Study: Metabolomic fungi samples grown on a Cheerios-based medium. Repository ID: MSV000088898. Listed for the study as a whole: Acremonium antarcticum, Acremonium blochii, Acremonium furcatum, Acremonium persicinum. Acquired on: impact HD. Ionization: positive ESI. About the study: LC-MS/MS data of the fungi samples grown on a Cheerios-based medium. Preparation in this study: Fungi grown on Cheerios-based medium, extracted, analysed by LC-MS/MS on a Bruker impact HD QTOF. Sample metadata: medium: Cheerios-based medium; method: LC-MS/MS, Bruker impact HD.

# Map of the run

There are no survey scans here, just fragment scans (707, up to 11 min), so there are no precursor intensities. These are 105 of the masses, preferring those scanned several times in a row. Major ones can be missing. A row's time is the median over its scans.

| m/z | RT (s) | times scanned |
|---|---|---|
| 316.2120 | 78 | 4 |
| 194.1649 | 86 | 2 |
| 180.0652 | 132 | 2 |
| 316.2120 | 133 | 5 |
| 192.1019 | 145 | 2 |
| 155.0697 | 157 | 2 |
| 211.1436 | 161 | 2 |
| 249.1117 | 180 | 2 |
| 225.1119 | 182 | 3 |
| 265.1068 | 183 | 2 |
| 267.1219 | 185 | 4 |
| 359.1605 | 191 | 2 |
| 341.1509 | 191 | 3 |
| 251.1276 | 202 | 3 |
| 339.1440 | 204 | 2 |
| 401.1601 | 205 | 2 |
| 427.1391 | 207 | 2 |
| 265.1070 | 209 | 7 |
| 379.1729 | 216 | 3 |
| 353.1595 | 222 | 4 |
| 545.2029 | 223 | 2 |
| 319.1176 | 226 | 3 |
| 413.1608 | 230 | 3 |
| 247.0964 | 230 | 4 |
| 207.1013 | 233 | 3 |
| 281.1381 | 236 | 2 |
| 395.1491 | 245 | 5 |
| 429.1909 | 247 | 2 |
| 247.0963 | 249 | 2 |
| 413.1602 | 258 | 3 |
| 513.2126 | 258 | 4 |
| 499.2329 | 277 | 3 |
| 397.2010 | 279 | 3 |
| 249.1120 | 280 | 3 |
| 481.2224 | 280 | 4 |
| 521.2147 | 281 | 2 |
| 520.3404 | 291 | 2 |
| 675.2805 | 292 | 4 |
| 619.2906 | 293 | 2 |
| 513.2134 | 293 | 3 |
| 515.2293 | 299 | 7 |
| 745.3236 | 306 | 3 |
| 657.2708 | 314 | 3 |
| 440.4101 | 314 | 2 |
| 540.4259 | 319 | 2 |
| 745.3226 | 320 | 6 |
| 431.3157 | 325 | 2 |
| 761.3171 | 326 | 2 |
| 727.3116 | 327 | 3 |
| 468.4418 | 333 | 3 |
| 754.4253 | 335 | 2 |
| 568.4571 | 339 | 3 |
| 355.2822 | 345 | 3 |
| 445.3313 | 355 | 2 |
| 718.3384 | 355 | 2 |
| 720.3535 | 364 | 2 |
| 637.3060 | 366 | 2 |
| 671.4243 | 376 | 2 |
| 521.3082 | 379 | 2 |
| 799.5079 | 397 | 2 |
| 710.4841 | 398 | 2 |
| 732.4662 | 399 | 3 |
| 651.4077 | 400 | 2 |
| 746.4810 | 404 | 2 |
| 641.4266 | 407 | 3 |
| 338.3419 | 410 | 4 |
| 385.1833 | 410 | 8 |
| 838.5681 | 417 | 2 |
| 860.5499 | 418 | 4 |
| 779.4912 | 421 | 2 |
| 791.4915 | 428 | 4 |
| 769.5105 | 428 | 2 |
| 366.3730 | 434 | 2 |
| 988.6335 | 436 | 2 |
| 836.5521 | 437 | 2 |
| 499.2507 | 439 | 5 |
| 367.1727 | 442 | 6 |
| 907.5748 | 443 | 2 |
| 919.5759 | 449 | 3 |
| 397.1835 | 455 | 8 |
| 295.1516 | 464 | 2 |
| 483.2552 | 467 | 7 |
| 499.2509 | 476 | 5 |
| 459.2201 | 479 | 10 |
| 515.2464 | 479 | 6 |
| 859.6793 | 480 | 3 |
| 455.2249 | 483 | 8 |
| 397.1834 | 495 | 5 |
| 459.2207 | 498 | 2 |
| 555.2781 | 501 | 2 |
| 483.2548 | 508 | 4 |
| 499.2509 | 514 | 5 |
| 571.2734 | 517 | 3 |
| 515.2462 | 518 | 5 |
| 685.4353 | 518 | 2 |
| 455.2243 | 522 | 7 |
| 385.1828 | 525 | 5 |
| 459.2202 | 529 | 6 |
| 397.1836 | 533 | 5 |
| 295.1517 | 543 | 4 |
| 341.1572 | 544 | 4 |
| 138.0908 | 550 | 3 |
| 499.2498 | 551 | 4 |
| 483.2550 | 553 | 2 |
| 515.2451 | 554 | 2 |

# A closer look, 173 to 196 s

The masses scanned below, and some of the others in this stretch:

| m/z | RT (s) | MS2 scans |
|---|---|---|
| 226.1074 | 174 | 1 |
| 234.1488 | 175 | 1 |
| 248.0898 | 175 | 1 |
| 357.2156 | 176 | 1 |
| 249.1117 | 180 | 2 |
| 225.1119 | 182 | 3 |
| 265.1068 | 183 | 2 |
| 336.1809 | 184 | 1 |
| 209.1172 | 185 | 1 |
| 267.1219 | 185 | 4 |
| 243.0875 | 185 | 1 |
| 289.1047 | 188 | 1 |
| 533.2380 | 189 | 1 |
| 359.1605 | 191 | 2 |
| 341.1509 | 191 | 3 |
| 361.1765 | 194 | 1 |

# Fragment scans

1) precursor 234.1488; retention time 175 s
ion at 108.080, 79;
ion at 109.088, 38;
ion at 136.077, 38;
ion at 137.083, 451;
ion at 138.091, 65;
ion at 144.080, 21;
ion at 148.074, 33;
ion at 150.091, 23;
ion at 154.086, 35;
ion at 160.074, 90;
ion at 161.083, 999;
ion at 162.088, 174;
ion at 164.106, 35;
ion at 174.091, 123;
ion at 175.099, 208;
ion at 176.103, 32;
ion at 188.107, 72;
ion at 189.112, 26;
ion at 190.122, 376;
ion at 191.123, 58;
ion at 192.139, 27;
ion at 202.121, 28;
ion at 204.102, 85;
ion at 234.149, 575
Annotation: The ion is C14H20NO2+. Confidence 0.99.
Assigned peaks:
234.149 precursor
204.102 C12H14NO2+ loss of C2H6
190.122 C12H16NO+ loss of C2H4O
188.107 C12H14NO+ loss of C2H6O
175.099 C11H13NO+•
174.091 C11H12NO+ loss of C3H8O
161.083 C10H11NO+•
138.091 C8H12NO+ loss of C6H8O
137.083 C8H11NO+•
108.080 C7H10N+

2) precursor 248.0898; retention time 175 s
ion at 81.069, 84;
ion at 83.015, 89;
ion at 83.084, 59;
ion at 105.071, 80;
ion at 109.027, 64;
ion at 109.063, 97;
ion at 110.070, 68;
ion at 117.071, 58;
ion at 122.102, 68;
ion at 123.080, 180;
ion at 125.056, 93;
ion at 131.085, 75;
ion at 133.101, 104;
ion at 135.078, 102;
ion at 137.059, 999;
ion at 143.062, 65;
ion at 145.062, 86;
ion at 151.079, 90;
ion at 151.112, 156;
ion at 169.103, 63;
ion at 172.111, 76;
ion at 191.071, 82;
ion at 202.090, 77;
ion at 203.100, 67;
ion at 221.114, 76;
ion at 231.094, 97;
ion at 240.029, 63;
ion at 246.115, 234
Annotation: Ion formula probably C11H15NNaO4+. Confidence 0.80.
Assigned peaks:
151.112 C10H15O+ loss of CNNaO3
145.062 C8H10NaO+
135.078 C7H12NaO+
133.101 C10H13+
131.085 C10H11+
125.056 C5H10NaO2+
109.063 C5H10NaO+

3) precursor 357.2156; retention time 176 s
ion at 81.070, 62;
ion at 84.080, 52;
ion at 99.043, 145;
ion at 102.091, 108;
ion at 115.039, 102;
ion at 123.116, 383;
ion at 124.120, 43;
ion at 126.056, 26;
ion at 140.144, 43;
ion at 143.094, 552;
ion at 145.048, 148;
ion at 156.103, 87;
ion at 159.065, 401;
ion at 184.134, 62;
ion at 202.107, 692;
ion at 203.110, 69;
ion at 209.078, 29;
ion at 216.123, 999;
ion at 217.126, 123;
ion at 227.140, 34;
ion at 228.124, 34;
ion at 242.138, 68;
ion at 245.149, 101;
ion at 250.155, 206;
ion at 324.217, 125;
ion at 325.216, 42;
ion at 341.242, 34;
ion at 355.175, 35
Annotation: Probably not a sample metabolite as such: magnesium adduct ion, MgC17H34N2O2Cl+. Confidence 0.51.

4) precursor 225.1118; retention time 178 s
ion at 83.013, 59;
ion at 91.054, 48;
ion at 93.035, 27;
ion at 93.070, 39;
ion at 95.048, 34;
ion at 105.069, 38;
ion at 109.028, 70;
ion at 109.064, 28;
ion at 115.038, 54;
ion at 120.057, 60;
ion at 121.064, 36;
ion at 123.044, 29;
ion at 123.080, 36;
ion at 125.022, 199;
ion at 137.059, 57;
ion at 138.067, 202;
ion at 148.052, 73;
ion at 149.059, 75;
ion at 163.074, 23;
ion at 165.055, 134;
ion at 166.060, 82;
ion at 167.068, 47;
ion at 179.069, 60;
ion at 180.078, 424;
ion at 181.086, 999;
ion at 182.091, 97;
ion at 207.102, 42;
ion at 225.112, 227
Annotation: The ion is C12H17O4+. Confidence 1.00.
Assigned peaks:
225.112 precursor
207.102 C12H15O3+ loss of H2O
181.086 C10H13O3+ loss of C2H4O
180.078 C10H12O3+•
179.069 C10H11O3+ loss of C2H6O
165.055 C9H9O3+ loss of C3H8O
149.059 C9H9O2+ loss of C3H8O2
138.067 C8H10O2+•
125.022 C6H5O3+
115.038 C5H7O3+
109.028 C6H5O2+
91.054 C7H7+
83.013 C4H3O2+

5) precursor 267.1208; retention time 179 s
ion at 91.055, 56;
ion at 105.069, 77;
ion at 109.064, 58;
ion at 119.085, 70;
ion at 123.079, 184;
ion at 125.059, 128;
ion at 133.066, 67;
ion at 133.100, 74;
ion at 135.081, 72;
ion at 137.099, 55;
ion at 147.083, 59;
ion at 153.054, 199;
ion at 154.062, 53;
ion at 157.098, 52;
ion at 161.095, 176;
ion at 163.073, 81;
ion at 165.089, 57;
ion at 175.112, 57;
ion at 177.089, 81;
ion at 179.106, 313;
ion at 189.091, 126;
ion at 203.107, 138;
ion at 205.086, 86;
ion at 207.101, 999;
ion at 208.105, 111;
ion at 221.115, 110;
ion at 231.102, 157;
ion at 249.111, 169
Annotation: Ion formula probably C12H20NaO5+. The call may need more than this one scan. Confidence 0.60.
Assigned peaks:
221.115 C11H18NaO3+ loss of CH2O2
207.101 C12H15O3+
189.091 C12H13O2+
179.106 C11H15O2+
177.089 C9H14NaO2+ loss of C3H6O3
175.112 C12H15O+
165.089 C8H14NaO2+
163.073 C8H12NaO2+
161.095 C11H13O+
153.054 C8H9O3+
133.100 C10H13+
125.059 C7H9O2+
119.085 C9H11+
109.064 C7H9O+
105.069 C8H9+

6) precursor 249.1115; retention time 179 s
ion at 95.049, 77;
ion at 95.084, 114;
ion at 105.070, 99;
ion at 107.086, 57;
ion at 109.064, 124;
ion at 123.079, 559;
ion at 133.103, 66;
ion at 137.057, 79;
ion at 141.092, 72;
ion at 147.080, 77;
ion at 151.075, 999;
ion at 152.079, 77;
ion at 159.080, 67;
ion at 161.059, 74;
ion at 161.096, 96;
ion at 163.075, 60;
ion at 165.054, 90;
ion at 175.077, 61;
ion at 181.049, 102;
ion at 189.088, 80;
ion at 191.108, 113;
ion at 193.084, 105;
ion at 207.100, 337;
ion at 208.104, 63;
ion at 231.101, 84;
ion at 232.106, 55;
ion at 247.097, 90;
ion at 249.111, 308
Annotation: C14H17O4+; most likely C14H16O4 as [M+H]+. No structure assigned. Confidence 0.82.
Assigned peaks:
249.111 precursor
231.101 C14H15O3+ loss of H2O
207.100 C12H15O3+ loss of C2H2O
181.049 C9H9O4+ loss of C5H8
165.054 C9H9O3+ loss of C5H8O
163.075 C10H11O2+ loss of C4H6O2
161.096 C11H13O+ loss of C3H4O3
161.059 C10H9O2+ loss of C4H8O2
159.080 C11H11O+ loss of C3H6O3
151.075 C9H11O2+ loss of C5H6O2
147.080 C10H11O+
141.092 C8H13O2+
109.064 C7H9O+
107.086 C8H11+
105.070 C8H9+
95.049 C6H7O+

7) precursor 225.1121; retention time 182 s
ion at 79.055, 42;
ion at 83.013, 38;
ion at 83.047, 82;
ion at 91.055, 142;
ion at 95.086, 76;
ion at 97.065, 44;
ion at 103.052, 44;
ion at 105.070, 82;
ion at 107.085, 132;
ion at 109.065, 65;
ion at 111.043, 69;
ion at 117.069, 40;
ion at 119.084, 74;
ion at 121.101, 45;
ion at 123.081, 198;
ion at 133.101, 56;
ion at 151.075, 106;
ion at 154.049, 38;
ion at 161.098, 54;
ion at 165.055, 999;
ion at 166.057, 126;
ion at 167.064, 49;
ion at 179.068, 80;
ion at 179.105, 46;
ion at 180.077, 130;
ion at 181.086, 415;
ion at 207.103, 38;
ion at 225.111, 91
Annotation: C12H17O4+; most likely C12H16O4 as [M+H]+. No structure assigned. Confidence 0.77.
Assigned peaks:
225.111 precursor
181.086 C10H13O3+ loss of C2H4O
180.077 C10H12O3+•
179.105 C11H15O2+ loss of CH2O2
165.055 C9H9O3+ loss of C3H8O
151.075 C9H11O2+ loss of C3H6O2
133.101 C10H13+ loss of C2H4O4
121.101 C9H13+
117.069 C9H9+
109.065 C7H9O+
107.085 C8H11+
105.070 C8H9+
97.065 C6H9O+
95.086 C7H11+
91.055 C7H7+
79.055 C6H7+

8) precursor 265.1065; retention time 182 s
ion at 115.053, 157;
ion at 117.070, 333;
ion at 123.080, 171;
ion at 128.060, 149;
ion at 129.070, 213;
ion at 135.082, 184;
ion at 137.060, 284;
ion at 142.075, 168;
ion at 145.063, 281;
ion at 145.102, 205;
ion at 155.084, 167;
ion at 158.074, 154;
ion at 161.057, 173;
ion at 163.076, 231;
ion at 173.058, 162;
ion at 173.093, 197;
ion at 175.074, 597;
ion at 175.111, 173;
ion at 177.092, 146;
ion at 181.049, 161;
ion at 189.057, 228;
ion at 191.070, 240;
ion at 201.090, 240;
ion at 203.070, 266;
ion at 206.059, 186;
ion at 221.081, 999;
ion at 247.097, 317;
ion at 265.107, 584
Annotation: The ion is C14H17O5+. Confidence 0.98.
Assigned peaks:
265.107 precursor
247.097 C14H15O4+ loss of H2O
221.081 C12H13O4+ loss of C2H4O
203.070 C12H11O3+ loss of C2H6O2
201.090 C13H13O2+ loss of CH2O2 + H2O
191.070 C11H11O3+ loss of C3H6O2
181.049 C9H9O4+ loss of C5H8O
175.111 C12H15O+ loss of C2H2O4
175.074 C11H11O2+ loss of C3H6O3
145.102 C11H13+
129.070 C10H9+
117.070 C9H9+

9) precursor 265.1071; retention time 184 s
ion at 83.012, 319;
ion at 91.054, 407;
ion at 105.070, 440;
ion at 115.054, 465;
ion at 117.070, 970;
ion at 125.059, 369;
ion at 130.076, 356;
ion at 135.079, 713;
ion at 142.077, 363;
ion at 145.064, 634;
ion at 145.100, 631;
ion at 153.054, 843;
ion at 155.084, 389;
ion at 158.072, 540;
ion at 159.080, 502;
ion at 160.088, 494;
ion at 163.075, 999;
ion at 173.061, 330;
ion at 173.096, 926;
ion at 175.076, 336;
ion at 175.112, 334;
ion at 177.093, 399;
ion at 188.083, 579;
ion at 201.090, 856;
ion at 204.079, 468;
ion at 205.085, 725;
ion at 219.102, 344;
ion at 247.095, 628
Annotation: C14H17O5+; most likely C14H16O5 as [M+H]+. No structure assigned. Confidence 0.92.
Assigned peaks:
247.095 C14H15O4+ loss of H2O
205.085 C12H13O3+ loss of C2H4O2
204.079 C12H12O3+•
201.090 C13H13O2+ loss of CH2O2 + H2O
188.083 C12H12O2+•
175.112 C12H15O+ loss of C2H2O4
175.076 C11H11O2+ loss of C3H6O3
173.096 C12H13O+ loss of C2H4O4
163.075 C10H11O2+
160.088 C11H12O+•
159.080 C11H11O+
158.072 C11H10O+•
153.054 C8H9O3+
145.100 C11H13+
145.064 C10H9O+
142.077 C11H10+•
135.079 C9H11O+
125.059 C7H9O2+
117.070 C9H9+
115.054 C9H7+
105.070 C8H9+
91.054 C7H7+
83.012 C4H3O2+
Structure candidates for C14H16O5 [M+H]+, most likely first:
epoxysorbicillinol, CC=CC=CC(=O)C12OC1C(C)(O)C(=O)C(C)=C2O: 0.07
Infectopyrone, COc1cc(C(C)=CC(C)=CC(=O)O)oc(=O)c1C: 0.04
not listed: 0.89

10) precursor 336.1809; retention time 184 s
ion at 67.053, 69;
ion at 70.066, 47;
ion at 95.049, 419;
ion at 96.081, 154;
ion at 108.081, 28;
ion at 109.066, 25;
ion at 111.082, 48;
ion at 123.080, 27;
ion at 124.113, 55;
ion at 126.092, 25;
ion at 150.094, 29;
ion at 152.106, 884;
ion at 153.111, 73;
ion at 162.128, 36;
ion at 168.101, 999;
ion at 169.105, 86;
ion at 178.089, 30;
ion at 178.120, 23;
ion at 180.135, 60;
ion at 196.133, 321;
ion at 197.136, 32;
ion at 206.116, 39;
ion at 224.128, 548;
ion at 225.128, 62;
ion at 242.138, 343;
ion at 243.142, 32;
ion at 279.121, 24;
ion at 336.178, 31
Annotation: C18H26NO5+; most likely C18H25NO5 as [M+H]+. No structure assigned. Confidence 0.88.
Assigned peaks:
336.178 precursor
242.138 C12H20NO4+ loss of C6H6O
224.128 C12H18NO3+
196.133 C11H18NO2+
168.101 C9H14NO2+
152.106 C9H14NO+
124.113 C8H14N+
96.081 C6H10N+
95.049 C6H7O+
70.066 C4H8N+

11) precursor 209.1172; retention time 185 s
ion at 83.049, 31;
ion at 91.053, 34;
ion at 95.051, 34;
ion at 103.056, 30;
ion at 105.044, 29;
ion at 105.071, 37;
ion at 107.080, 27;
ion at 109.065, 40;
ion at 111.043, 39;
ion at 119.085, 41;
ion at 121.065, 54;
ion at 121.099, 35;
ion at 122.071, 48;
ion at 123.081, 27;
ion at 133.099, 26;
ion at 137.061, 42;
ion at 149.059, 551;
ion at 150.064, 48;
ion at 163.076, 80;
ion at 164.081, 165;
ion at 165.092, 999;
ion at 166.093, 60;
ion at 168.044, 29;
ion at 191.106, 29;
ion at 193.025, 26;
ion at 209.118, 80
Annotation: C12H17O3+; most likely C12H16O3 as [M+H]+. No structure assigned. Confidence 0.78.
Assigned peaks:
209.118 precursor
165.092 C10H13O2+ loss of C2H4O
149.059 C9H9O2+ loss of C3H8O
121.065 C8H9O+ loss of C4H8O2
119.085 C9H11+ loss of C3H6O3
109.065 C7H9O+

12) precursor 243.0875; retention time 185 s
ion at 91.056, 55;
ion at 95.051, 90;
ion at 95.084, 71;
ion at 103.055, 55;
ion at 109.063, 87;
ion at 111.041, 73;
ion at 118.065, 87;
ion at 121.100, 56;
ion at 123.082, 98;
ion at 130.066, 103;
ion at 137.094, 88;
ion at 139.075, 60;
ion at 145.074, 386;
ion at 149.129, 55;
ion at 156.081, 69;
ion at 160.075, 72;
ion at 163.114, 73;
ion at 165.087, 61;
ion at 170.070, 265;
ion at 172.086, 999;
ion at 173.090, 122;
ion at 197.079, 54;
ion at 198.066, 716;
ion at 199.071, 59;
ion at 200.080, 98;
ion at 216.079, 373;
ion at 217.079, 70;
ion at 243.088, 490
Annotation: [M+H]+ of C12H10N4O2, probably lumichrome, Cc1cc2nc3[nH]c(=O)[nH]c(=O)c3nc2cc1C. Confidence 0.73. Class: Pteridines and derivatives. This scan alone may not settle the call.
Assigned peaks:
243.088 precursor
200.080 C11H10N3O+ loss of HNCO
198.066 C11H8N3O+ loss of CH3NO
172.086 C10H10N3+ loss of C2HNO2
160.075 C10H10NO+ loss of C2HN3O
156.081 C11H10N+ loss of CHN3O2
118.065 C8H8N+
Structure candidates for C12H10N4O2 [M+H]+, most likely first:
lumichrome, Cc1cc2nc3[nH]c(=O)[nH]c(=O)c3nc2cc1C: 0.73
Cc1cc2nc3[nH]c(=O)c(=O)[nH]c3nc2cc1C: 0.05
1,8-dimethylbenzo[g]pteridine-2,4-dione, Cc1ccc2nc3c(=O)[nH]c(=O)n(C)c3nc2c1: 0.04
6,9-dimethyl-1H-benzo[g]pteridine-2,4-dione, Cc1ccc(C)c2nc3c(=O)[nH]c(=O)[nH]c3nc12: 0.03
not listed: 0.15

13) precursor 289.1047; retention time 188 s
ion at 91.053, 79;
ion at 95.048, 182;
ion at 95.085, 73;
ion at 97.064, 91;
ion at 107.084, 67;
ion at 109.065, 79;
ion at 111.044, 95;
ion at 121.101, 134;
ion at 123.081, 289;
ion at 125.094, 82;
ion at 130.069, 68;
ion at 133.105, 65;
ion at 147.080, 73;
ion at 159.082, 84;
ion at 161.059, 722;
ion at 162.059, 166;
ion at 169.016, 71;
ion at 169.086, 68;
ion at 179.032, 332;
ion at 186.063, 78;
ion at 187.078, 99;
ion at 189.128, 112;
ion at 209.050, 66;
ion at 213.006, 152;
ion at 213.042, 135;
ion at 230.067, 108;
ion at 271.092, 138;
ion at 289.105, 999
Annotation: Ion formula probably C14H18NaO5+. Confidence 0.81.
Assigned peaks:
289.105 precursor
271.092 C14H16NaO4+ loss of H2O
179.032 C7H8NaO4+
169.086 C9H13O3+
161.059 C10H9O2+
147.080 C10H11O+
125.094 C6H14NaO+
121.101 C9H13+
111.044 C6H7O2+
109.065 C7H9O+
107.084 C8H11+
97.064 C6H9O+
95.085 C7H11+
95.048 C6H7O+
91.053 C7H7+
Structure candidates for C14H18O5 [M+Na]+, most likely first:
COc1ccc(C=CC(=O)OCCOCCO)cc1 (in silico): 0.11
not listed: 0.89

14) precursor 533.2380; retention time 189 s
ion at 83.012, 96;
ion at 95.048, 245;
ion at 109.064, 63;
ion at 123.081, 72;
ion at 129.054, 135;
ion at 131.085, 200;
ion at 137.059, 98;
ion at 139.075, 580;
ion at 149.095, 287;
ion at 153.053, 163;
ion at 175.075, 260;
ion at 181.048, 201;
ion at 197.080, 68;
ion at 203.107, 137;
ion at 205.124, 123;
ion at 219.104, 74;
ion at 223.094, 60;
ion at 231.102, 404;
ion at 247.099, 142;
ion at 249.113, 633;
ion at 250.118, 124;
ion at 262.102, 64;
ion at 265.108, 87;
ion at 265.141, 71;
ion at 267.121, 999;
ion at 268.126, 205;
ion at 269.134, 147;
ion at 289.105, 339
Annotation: The ion is C28H37O10+. Confidence 0.99.
Assigned peaks:
267.121 C14H19O5+
265.108 C14H17O5+
231.102 C14H15O3+
203.107 C13H15O2+
197.080 C10H13O4+
175.075 C11H11O2+
149.095 C10H13O+
139.075 C8H11O2+
131.085 C10H11+
129.054 C6H9O3+
109.064 C7H9O+
83.012 C4H3O2+

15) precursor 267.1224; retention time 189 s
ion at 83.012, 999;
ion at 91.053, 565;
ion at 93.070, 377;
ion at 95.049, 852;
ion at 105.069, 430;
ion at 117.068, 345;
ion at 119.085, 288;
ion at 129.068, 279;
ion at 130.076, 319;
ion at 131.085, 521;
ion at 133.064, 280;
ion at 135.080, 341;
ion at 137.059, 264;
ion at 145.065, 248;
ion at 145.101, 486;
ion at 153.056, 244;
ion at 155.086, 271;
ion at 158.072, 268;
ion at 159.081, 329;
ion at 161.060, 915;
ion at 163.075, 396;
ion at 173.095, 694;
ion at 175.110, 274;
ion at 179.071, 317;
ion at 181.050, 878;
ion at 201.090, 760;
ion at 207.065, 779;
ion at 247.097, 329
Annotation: C14H19O5+; most likely C14H18O5 as [M+H]+. No structure assigned. Confidence 0.91.
Assigned peaks:
207.065 C11H11O4+ loss of C3H8O
201.090 C13H13O2+
181.050 C9H9O4+ loss of C5H10O
173.095 C12H13O+ loss of C2H6O4
163.075 C10H11O2+
161.060 C10H9O2+
159.081 C11H11O+
158.072 C11H10O+•
155.086 C12H11+
145.101 C11H13+
145.065 C10H9O+
135.080 C9H11O+
133.064 C9H9O+
131.085 C10H11+
119.085 C9H11+
105.069 C8H9+
95.049 C6H7O+
93.070 C7H9+
91.053 C7H7+
83.012 C4H3O2+

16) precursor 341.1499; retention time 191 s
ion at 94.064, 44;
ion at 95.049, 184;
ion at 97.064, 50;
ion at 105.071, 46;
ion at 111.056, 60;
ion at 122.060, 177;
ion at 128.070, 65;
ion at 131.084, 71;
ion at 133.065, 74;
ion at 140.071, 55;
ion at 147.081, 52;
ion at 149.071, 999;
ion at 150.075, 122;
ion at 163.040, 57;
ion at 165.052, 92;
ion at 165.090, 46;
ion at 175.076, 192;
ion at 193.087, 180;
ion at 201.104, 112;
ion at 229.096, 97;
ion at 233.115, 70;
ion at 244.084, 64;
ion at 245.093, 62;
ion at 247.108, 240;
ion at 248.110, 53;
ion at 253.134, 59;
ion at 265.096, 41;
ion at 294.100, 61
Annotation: Ion formula probably C19H21N2O4+. Another ion of the same compound would help confirm this. Confidence 0.72.
Assigned peaks:
265.096 C16H13N2O2+ loss of C3H8O2
253.134 C16H17N2O+ loss of C3H4O3
247.108 C13H15N2O3+ loss of C6H6O
245.093 C13H13N2O3+ loss of C6H8O
229.096 C13H13N2O2+
193.087 C14H11N+•
175.076 C11H11O2+
149.071 C8H9N2O+
140.071 C7H10NO2+
133.065 C9H9O+
128.070 C6H10NO2+
122.060 C7H8NO+
105.071 C8H9+
97.064 C6H9O+
95.049 C6H7O+
94.064 C6H8N+

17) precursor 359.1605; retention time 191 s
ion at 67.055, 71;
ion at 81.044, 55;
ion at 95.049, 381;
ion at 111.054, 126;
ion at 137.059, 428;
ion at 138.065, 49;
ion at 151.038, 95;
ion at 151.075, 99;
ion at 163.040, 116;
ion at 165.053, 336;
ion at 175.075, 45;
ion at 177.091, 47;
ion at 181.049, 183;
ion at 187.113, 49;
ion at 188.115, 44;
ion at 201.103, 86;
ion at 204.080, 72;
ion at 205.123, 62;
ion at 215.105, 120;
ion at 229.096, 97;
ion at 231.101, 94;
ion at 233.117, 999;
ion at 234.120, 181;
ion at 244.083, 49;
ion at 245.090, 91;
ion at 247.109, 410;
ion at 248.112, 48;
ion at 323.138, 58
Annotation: C19H23N2O5+; most likely C19H22N2O5 as [M+H]+. No structure assigned. Confidence 0.74.
Assigned peaks:
323.138 C19H19N2O3+ loss of 2 H2O
245.090 C13H13N2O3+
233.117 C14H17O3+
231.101 C14H15O3+
229.096 C13H13N2O2+
215.105 C14H15O2+
205.123 C13H17O2+
201.103 C12H13N2O+
181.049 C9H9O4+
177.091 C11H13O2+
175.075 C11H11O2+
165.053 C9H9O3+
151.075 C9H11O2+
151.038 C8H7O3+
111.054 C5H7N2O+
95.049 C6H7O+
81.044 C4H5N2+
67.055 C5H7+

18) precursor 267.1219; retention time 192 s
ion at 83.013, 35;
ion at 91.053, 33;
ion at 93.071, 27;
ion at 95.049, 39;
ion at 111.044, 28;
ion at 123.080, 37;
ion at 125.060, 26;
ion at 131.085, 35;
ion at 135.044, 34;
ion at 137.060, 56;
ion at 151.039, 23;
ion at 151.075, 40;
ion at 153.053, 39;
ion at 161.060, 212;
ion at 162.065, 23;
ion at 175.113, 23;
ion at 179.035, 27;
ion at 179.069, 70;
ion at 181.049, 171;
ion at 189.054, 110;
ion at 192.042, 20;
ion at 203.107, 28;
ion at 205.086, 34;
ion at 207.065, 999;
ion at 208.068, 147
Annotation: C14H19O5+; most likely C14H18O5 as [M+H]+. No structure assigned. This scan alone may not settle the call. Confidence 0.72.
Assigned peaks:
207.065 C11H11O4+ loss of C3H8O
189.054 C11H9O3+
181.049 C9H9O4+ loss of C5H10O
179.069 C10H11O3+ loss of C4H8O2
161.060 C10H9O2+
Structure candidates for C14H18O5 [M+H]+, most likely first:
CCC(=O)C(C)C(=O)C(C)c1cc(O)c(C)c(=O)o1 (in silico): 0.15
not listed: 0.85

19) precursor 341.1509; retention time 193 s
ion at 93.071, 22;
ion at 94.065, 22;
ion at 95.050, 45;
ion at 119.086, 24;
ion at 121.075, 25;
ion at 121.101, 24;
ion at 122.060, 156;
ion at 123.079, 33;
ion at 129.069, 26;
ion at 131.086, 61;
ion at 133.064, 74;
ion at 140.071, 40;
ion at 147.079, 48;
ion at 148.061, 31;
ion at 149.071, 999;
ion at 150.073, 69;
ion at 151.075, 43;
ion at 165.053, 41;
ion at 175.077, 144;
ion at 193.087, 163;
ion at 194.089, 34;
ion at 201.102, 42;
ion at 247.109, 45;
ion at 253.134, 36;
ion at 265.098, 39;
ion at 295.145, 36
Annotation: Elutes with scan 17, and together they fit one molecule, C19H22N2O5, as [M+H]+ there and [M+H-H2O]+ here. Without that clue: Low-mass fragments fit 131.086 C10H11+, 122.060 C7H8NO+.

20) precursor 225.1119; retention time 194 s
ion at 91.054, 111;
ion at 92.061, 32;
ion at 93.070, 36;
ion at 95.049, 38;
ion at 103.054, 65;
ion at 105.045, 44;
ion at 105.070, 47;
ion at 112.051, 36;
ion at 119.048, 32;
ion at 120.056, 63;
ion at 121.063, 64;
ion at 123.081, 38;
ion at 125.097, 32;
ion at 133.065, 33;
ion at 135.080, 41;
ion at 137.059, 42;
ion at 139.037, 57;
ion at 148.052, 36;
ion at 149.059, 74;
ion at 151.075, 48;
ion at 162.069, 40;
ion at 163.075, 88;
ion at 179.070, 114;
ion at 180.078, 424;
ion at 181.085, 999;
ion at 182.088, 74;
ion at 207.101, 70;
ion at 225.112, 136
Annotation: The ion is C12H17O4+. Confidence 1.00.
Assigned peaks:
225.112 precursor
207.101 C12H15O3+ loss of H2O
181.085 C10H13O3+ loss of C2H4O
180.078 C10H12O3+•
179.070 C10H11O3+ loss of C2H6O
163.075 C10H11O2+ loss of C2H6O2
151.075 C9H11O2+ loss of C3H6O2
149.059 C9H9O2+ loss of C3H8O2
135.080 C9H11O+ loss of C3H6O3
105.070 C8H9+
103.054 C8H7+
91.054 C7H7+

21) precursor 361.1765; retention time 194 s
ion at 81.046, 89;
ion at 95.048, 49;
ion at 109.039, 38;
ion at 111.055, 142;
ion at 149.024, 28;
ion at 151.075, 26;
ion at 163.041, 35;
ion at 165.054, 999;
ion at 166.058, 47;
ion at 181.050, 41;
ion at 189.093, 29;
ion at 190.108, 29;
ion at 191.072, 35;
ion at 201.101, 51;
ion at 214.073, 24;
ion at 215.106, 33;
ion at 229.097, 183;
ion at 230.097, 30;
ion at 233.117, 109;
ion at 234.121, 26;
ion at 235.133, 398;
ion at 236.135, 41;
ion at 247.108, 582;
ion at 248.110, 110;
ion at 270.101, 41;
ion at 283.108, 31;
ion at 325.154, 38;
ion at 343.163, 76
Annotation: Ion formula probably C19H25N2O5+. Confidence 0.69.
Assigned peaks:
343.163 C19H23N2O4+ loss of H2O
247.108 C13H15N2O3+
235.133 C14H19O3+
233.117 C14H17O3+
229.097 C13H13N2O2+
201.101 C12H13N2O+
181.050 C9H9O4+
165.054 C9H9O3+
111.055 C5H7N2O+

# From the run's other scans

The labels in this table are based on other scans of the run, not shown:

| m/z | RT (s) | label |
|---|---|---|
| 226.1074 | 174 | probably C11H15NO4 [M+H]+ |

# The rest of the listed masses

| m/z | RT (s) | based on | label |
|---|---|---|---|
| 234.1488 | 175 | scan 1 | C14H20NO2+ |
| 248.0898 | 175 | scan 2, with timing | probably [M+Na]+ of the molecule that gives 226.1074 (C11H15NO4) |
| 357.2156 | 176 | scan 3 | probably a magnesium adduct ion |
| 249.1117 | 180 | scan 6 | probably C14H16O4 [M+H]+ |
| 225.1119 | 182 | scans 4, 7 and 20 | probably C12H16O4 [M+H]+ |
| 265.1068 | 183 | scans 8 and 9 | probably C14H16O5 [M+H]+ |
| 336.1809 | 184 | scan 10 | probably C18H25NO5 [M+H]+ |
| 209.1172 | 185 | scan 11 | probably C12H16O3 [M+H]+ |
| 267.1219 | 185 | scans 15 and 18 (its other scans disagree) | probably C14H18O5 [M+H]+ |
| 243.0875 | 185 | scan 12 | likely lumichrome, C12H10N4O2 [M+H]+ |
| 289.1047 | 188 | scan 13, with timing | probably [M+Na]+ of the molecule that gives 267.1219 (C14H18O5) |
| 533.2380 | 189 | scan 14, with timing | probably [2M+H]+ of the molecule that gives 267.1219 (C14H18O5) |
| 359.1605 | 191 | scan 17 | probably C19H22N2O5 [M+H]+ |
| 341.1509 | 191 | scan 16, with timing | probably [M+H-H2O]+ of the molecule that gives 359.1605 (C19H22N2O5) |
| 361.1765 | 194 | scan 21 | tentatively C19H25N2O5+ |

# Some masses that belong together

- At 174 s, 2 masses probably come from one molecule, C11H15NO4: 226.1074 [M+H]+ and 248.0898 [M+Na]+.
- At 185 s, 3 masses probably come from one molecule, C14H18O5: 267.1219 [M+H]+, 289.1047 [M+Na]+ and 533.2380 [2M+H]+.
- At 191 s, 2 masses probably come from one molecule, C19H22N2O5: 359.1605 [M+H]+ and 341.1509 [M+H-H2O]+.